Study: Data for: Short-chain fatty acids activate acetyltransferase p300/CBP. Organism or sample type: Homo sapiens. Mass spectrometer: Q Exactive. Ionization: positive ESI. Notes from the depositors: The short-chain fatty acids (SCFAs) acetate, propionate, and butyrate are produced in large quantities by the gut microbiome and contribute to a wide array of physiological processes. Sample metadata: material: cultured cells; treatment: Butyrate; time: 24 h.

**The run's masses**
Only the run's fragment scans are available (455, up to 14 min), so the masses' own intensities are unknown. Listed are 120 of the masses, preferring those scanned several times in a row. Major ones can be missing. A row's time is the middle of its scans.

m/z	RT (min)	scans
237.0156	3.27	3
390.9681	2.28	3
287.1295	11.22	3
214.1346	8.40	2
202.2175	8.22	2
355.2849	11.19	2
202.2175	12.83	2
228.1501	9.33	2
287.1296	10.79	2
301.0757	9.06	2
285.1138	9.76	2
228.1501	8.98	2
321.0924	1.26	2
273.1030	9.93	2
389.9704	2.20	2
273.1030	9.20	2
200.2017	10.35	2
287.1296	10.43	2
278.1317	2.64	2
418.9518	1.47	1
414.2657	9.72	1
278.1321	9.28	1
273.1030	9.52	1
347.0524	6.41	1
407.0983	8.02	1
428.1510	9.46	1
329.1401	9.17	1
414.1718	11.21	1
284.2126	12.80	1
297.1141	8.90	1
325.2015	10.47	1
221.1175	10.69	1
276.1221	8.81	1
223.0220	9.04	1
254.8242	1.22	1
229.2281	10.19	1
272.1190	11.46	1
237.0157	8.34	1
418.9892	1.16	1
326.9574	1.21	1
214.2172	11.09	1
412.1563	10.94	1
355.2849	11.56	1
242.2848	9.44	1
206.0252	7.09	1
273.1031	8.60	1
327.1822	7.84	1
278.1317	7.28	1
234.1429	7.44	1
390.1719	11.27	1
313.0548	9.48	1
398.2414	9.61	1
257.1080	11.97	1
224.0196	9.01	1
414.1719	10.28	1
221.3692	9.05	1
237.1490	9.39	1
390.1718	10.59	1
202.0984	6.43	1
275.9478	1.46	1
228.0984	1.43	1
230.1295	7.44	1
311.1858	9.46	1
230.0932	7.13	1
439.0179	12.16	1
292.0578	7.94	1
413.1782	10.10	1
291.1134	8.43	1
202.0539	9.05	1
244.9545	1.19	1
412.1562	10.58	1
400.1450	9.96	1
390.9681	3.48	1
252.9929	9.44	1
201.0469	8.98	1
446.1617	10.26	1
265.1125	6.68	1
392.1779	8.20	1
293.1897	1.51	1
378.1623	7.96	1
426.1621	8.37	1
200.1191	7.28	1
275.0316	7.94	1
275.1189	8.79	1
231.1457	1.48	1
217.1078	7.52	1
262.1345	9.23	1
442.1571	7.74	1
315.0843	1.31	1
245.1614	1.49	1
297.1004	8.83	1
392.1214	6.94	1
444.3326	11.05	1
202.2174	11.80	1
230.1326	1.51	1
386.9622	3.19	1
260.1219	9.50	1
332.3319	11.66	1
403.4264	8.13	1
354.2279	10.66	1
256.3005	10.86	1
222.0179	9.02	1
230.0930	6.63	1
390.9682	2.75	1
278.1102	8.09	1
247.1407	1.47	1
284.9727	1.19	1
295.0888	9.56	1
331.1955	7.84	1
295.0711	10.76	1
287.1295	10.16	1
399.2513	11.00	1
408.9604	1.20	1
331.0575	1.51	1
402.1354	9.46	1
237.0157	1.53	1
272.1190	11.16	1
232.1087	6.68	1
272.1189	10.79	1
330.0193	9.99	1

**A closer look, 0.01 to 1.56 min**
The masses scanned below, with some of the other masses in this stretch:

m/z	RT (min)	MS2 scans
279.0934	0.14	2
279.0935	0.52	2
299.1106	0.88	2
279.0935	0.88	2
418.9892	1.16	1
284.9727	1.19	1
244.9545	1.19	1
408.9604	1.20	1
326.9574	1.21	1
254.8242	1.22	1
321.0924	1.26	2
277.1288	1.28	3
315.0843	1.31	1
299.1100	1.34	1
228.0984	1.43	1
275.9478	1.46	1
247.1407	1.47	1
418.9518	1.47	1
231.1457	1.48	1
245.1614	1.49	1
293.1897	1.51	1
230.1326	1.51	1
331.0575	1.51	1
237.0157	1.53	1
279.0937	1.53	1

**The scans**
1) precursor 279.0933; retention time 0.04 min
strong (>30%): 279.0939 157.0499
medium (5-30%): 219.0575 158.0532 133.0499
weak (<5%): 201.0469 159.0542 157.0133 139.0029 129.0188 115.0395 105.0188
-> Best ion formula, uncertain: C18H16OP+.

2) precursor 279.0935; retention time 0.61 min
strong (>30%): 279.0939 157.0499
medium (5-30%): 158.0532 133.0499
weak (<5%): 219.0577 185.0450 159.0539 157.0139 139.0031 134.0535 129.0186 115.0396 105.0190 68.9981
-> Best ion formula, uncertain: C18H16OP+.

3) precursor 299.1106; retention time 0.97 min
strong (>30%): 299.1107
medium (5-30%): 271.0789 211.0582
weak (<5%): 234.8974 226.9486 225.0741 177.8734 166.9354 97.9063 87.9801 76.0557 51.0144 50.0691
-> [M+Na]+ of C12H20O7; best candidate, uncertain: Triethyl citrate, CCOC(=O)CC(O)(CC(=O)OCC)C(=O)OCC. This scan alone may not settle the call.
Candidates for C12H20O7 [M+Na]+, with the chance of each:
  Triethyl citrate, CCOC(=O)CC(O)(CC(=O)OCC)C(=O)OCC (52%)
  something else (48%)
Peak formulas, by exact mass:
  211.0582 C8H12NaO5+ loss of C4H8O2
  225.0741 C9H14NaO5+ loss of C3H6O2
  271.0789 C10H16NaO7+ loss of C2H4
  299.1107 C12H20NaO7+ (precursor)

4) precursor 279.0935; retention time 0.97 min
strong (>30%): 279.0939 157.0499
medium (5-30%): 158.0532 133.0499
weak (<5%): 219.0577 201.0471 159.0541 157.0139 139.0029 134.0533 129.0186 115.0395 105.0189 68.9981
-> Best ion formula, uncertain: C18H16OP+.

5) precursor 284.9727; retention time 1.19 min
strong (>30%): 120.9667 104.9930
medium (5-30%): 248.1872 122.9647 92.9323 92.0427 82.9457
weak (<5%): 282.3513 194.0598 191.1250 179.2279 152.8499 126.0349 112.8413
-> Reads as inorganic or metal-containing ion.

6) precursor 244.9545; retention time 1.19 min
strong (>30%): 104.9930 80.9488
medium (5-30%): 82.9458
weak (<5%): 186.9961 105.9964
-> Reads as inorganic or metal-containing ion.

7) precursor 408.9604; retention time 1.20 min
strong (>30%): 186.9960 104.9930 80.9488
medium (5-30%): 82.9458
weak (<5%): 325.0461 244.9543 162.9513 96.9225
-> Likely salt cluster ion: C8H12O8ClNa6+.

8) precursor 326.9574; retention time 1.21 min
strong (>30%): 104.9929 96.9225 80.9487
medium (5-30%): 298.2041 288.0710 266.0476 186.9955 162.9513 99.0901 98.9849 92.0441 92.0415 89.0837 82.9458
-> Likely salt cluster ion: C6H9O6ClNa5+.

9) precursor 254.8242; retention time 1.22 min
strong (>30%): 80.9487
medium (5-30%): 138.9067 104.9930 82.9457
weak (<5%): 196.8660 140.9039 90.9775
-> Reads as inorganic or metal-containing ion.

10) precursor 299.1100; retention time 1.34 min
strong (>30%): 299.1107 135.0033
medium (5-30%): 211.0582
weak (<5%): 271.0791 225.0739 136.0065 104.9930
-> Best ion formula, uncertain: C12H20NaO7+. This scan alone may not settle the call. Much of the strong signal is not assigned to this ion.

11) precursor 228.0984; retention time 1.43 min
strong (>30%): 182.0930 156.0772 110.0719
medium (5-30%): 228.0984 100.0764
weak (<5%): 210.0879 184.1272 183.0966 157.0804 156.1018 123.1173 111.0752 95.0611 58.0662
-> Likely 2-(1-carboxyethylamino)-3-(1H-imidazol-5-yl)propanoic acid, CC(NC(Cc1cnc[nH]1)C(=O)O)C(=O)O or a close isomer (C9H13N3O4, [M+H]+).
Peak formulas, by exact mass:
  100.0764 C5H10NO+
  110.0719 C5H8N3+
  156.0772 C6H10N3O2+ loss of C3H4O2
  182.0930 C8H12N3O2+ loss of CH2O2
  210.0879 C9H12N3O3+ loss of H2O
  228.0984 C9H14N3O4+ (precursor)

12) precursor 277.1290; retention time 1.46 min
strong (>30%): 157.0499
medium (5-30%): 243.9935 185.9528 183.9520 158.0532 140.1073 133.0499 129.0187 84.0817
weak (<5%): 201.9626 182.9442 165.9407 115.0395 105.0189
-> Likely Triethyl citrate, CCOC(=O)CC(O)(CC(=O)OCC)C(=O)OCC or a close isomer (C12H20O7, [M+H]+).
Candidates for C12H20O7 [M+H]+, with the chance of each:
  Triethyl citrate, CCOC(=O)CC(O)(CC(=O)OCC)C(=O)OCC (37%)
  something else (63%)
Peak formulas, by exact mass:
  105.0189 C3H5O4+
  115.0395 C5H7O3+
  129.0187 C5H5O4+

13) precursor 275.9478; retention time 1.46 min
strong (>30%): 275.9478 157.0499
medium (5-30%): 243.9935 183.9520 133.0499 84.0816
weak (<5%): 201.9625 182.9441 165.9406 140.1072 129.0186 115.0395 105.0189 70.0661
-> Not annotated.

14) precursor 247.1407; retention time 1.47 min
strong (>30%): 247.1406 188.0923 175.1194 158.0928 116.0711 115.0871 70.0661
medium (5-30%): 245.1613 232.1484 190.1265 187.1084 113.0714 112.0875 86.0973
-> C9H19N4O4+; most likely C9H18N4O4 as [M+H]+. No structure assigned.
Candidates for C9H18N4O4 [M+H]+, with the chance of each:
  CC(O)C(=O)NC(CCCNC(=N)N)C(=O)O (in silico) (19%)
  something else (81%)
Peak formulas, by exact mass:
  70.0661 C4H8N+
  86.0973 C5H12N+
  112.0875 C5H10N3+
  113.0714 C5H9N2O+
  115.0871 C5H11N2O+
  116.0711 C5H10NO2+
  158.0928 C6H12N3O2+ loss of C3H7NO2
  175.1194 C6H15N4O2+ loss of C3H4O2
  187.1084 C8H15N2O3+ loss of CH4N2O
  188.0923 C8H14NO4+ loss of CH5N3
  247.1406 C9H19N4O4+ (precursor)

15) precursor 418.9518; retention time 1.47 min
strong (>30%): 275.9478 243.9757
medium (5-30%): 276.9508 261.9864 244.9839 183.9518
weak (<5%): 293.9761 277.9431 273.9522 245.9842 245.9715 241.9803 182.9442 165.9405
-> Reads as inorganic or metal-containing ion.

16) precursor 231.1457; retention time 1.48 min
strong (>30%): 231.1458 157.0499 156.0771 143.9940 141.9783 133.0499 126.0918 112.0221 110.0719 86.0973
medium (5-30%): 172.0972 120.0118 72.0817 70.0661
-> C9H19N4O3+; most likely C9H18N4O3 as [M+H]+. No structure assigned. Class: Carboxylic acids and derivatives.
Peak formulas, by exact mass:
  70.0661 C4H8N+
  72.0817 C4H10N+
  86.0973 C5H12N+
  110.0719 C5H8N3+
  126.0918 C7H12NO+
  156.0771 C6H10N3O2+ loss of C3H9NO
  172.0972 C8H14NO3+ loss of CH5N3
  231.1458 C9H19N4O3+ (precursor)

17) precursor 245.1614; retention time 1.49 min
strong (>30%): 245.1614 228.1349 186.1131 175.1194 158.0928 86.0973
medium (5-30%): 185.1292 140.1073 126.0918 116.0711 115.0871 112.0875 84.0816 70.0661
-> [M+H]+ of C10H20N4O3; a weak lead is C4:0 N-Acyl Arginine, CCCC(=O)NC(CCCNC(=N)N)C(=O)O or something close to it. This structure is predicted, not taken from a compound database.
Peak formulas, by exact mass:
  70.0661 C4H8N+
  84.0816 C5H10N+
  86.0973 C5H12N+
  112.0875 C5H10N3+
  115.0871 C5H11N2O+
  116.0711 C5H10NO2+
  126.0918 C7H12NO+
  140.1073 C8H14NO+
  158.0928 C6H12N3O2+ loss of C4H9NO
  175.1194 C6H15N4O2+ loss of C4H6O
  185.1292 C9H17N2O2+ loss of CH4N2O
  186.1131 C9H16NO3+ loss of CH5N3
  228.1349 C10H18N3O3+ loss of NH3
  245.1614 C10H21N4O3+ (precursor)

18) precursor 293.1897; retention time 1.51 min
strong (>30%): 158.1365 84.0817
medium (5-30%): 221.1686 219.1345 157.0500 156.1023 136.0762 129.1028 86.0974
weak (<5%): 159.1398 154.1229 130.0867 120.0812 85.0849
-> Low-mass fragments fit 129.1028 C6H13N2O+.

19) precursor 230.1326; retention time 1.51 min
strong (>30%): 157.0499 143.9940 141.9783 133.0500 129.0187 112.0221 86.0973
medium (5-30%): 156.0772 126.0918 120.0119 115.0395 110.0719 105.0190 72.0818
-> Low-mass fragments fit 126.0918 C7H12NO+, 110.0719 C5H8N3+.

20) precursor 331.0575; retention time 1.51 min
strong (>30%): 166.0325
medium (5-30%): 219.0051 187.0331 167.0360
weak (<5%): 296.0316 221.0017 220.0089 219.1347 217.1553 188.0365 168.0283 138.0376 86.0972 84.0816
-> The ion at 166.0325 would be the monomer if this is a proton-bound dimer. Formula candidates: C16H15N2O2S2+ 0.50; C10H16N2NaO7S+ 0.27. If right, neutral C16H14N2O2S2, [M+H]+. If C16H15N2O2S2+: assigned product ions: 219.0051 C10H7N2S2+, 187.0331 C10H7N2S+, 166.0325 C8H8NOS+, 138.0376 C7H8NS+.

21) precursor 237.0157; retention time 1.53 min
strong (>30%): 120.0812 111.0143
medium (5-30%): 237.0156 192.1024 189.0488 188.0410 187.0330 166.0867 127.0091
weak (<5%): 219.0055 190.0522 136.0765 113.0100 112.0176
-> C10H9N2OS2+; most likely C10H8N2OS2 as [M+H]+. No structure assigned.
Candidates for C10H8N2OS2 [M+H]+, with the chance of each:
  2-pyridin-2-ylsulfinylsulfanylpyridine, [O-][S+](Sc1ccccn1)c1ccccn1 (43%)
  1-oxido-2-(pyridin-2-yldisulfanyl)pyridin-1-ium, [O-][n+]1ccccc1SSc1ccccn1 (7%)
  4-pyridin-4-ylsulfinylsulfanylpyridine, O=S(Sc1ccncc1)c1ccncc1 (4%)
  something else (46%)
Peak formulas, by exact mass:
  111.0143 C5H5NS+•
  127.0091 C5H5NOS+•
  187.0330 C10H7N2S+ loss of H2OS
  189.0488 C10H9N2S+ loss of OS
  237.0156 C10H9N2OS2+ (precursor)

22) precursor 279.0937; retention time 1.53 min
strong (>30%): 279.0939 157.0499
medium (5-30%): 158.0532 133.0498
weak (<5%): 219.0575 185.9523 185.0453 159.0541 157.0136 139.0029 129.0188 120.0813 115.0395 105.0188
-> Best ion formula, uncertain: C18H16OP+.

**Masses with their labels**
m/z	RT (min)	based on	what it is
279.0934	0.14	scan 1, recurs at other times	tentatively C18H16OP+ (perhaps background, or a peak's tail)
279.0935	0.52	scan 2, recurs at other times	tentatively C18H16OP+ (perhaps background, or a peak's tail)
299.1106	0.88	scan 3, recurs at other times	tentatively Triethyl citrate, C12H20O7 [M+Na]+, usually a lab contaminant (perhaps background, or a peak's tail)
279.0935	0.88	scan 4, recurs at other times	tentatively C18H16OP+ (perhaps background, or a peak's tail)
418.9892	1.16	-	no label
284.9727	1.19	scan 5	probably an inorganic or metal-containing ion
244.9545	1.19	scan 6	probably an inorganic or metal-containing ion
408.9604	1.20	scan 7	probably a salt cluster ion
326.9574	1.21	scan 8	probably a salt cluster ion
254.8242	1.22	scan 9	probably an inorganic or metal-containing ion
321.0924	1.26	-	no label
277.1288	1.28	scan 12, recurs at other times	likely Triethyl citrate or an isomer, C12H20O7 [M+H]+, usually a lab contaminant (perhaps background, or a peak's tail)
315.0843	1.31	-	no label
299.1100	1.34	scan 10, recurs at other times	tentatively C12H20NaO7+ (the spectrum may be mixed) (perhaps background, or a peak's tail)
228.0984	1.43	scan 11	likely 2-(1-carboxyethylamino)-3-(1H-imidazol-5-yl)propanoic acid or an isomer, C9H13N3O4 [M+H]+
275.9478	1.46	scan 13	no label
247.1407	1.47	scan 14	probably C9H18N4O4 [M+H]+
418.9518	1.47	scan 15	probably an inorganic or metal-containing ion
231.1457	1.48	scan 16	probably C9H18N4O3 [M+H]+
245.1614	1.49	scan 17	tentatively C4:0 N-Acyl Arginine or an isomer, C10H20N4O3 [M+H]+
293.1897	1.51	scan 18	no label
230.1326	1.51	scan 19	no label
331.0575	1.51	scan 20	no label
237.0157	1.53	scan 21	probably C10H8N2OS2 [M+H]+
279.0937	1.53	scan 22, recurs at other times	tentatively C18H16OP+ (perhaps background, or a peak's tail)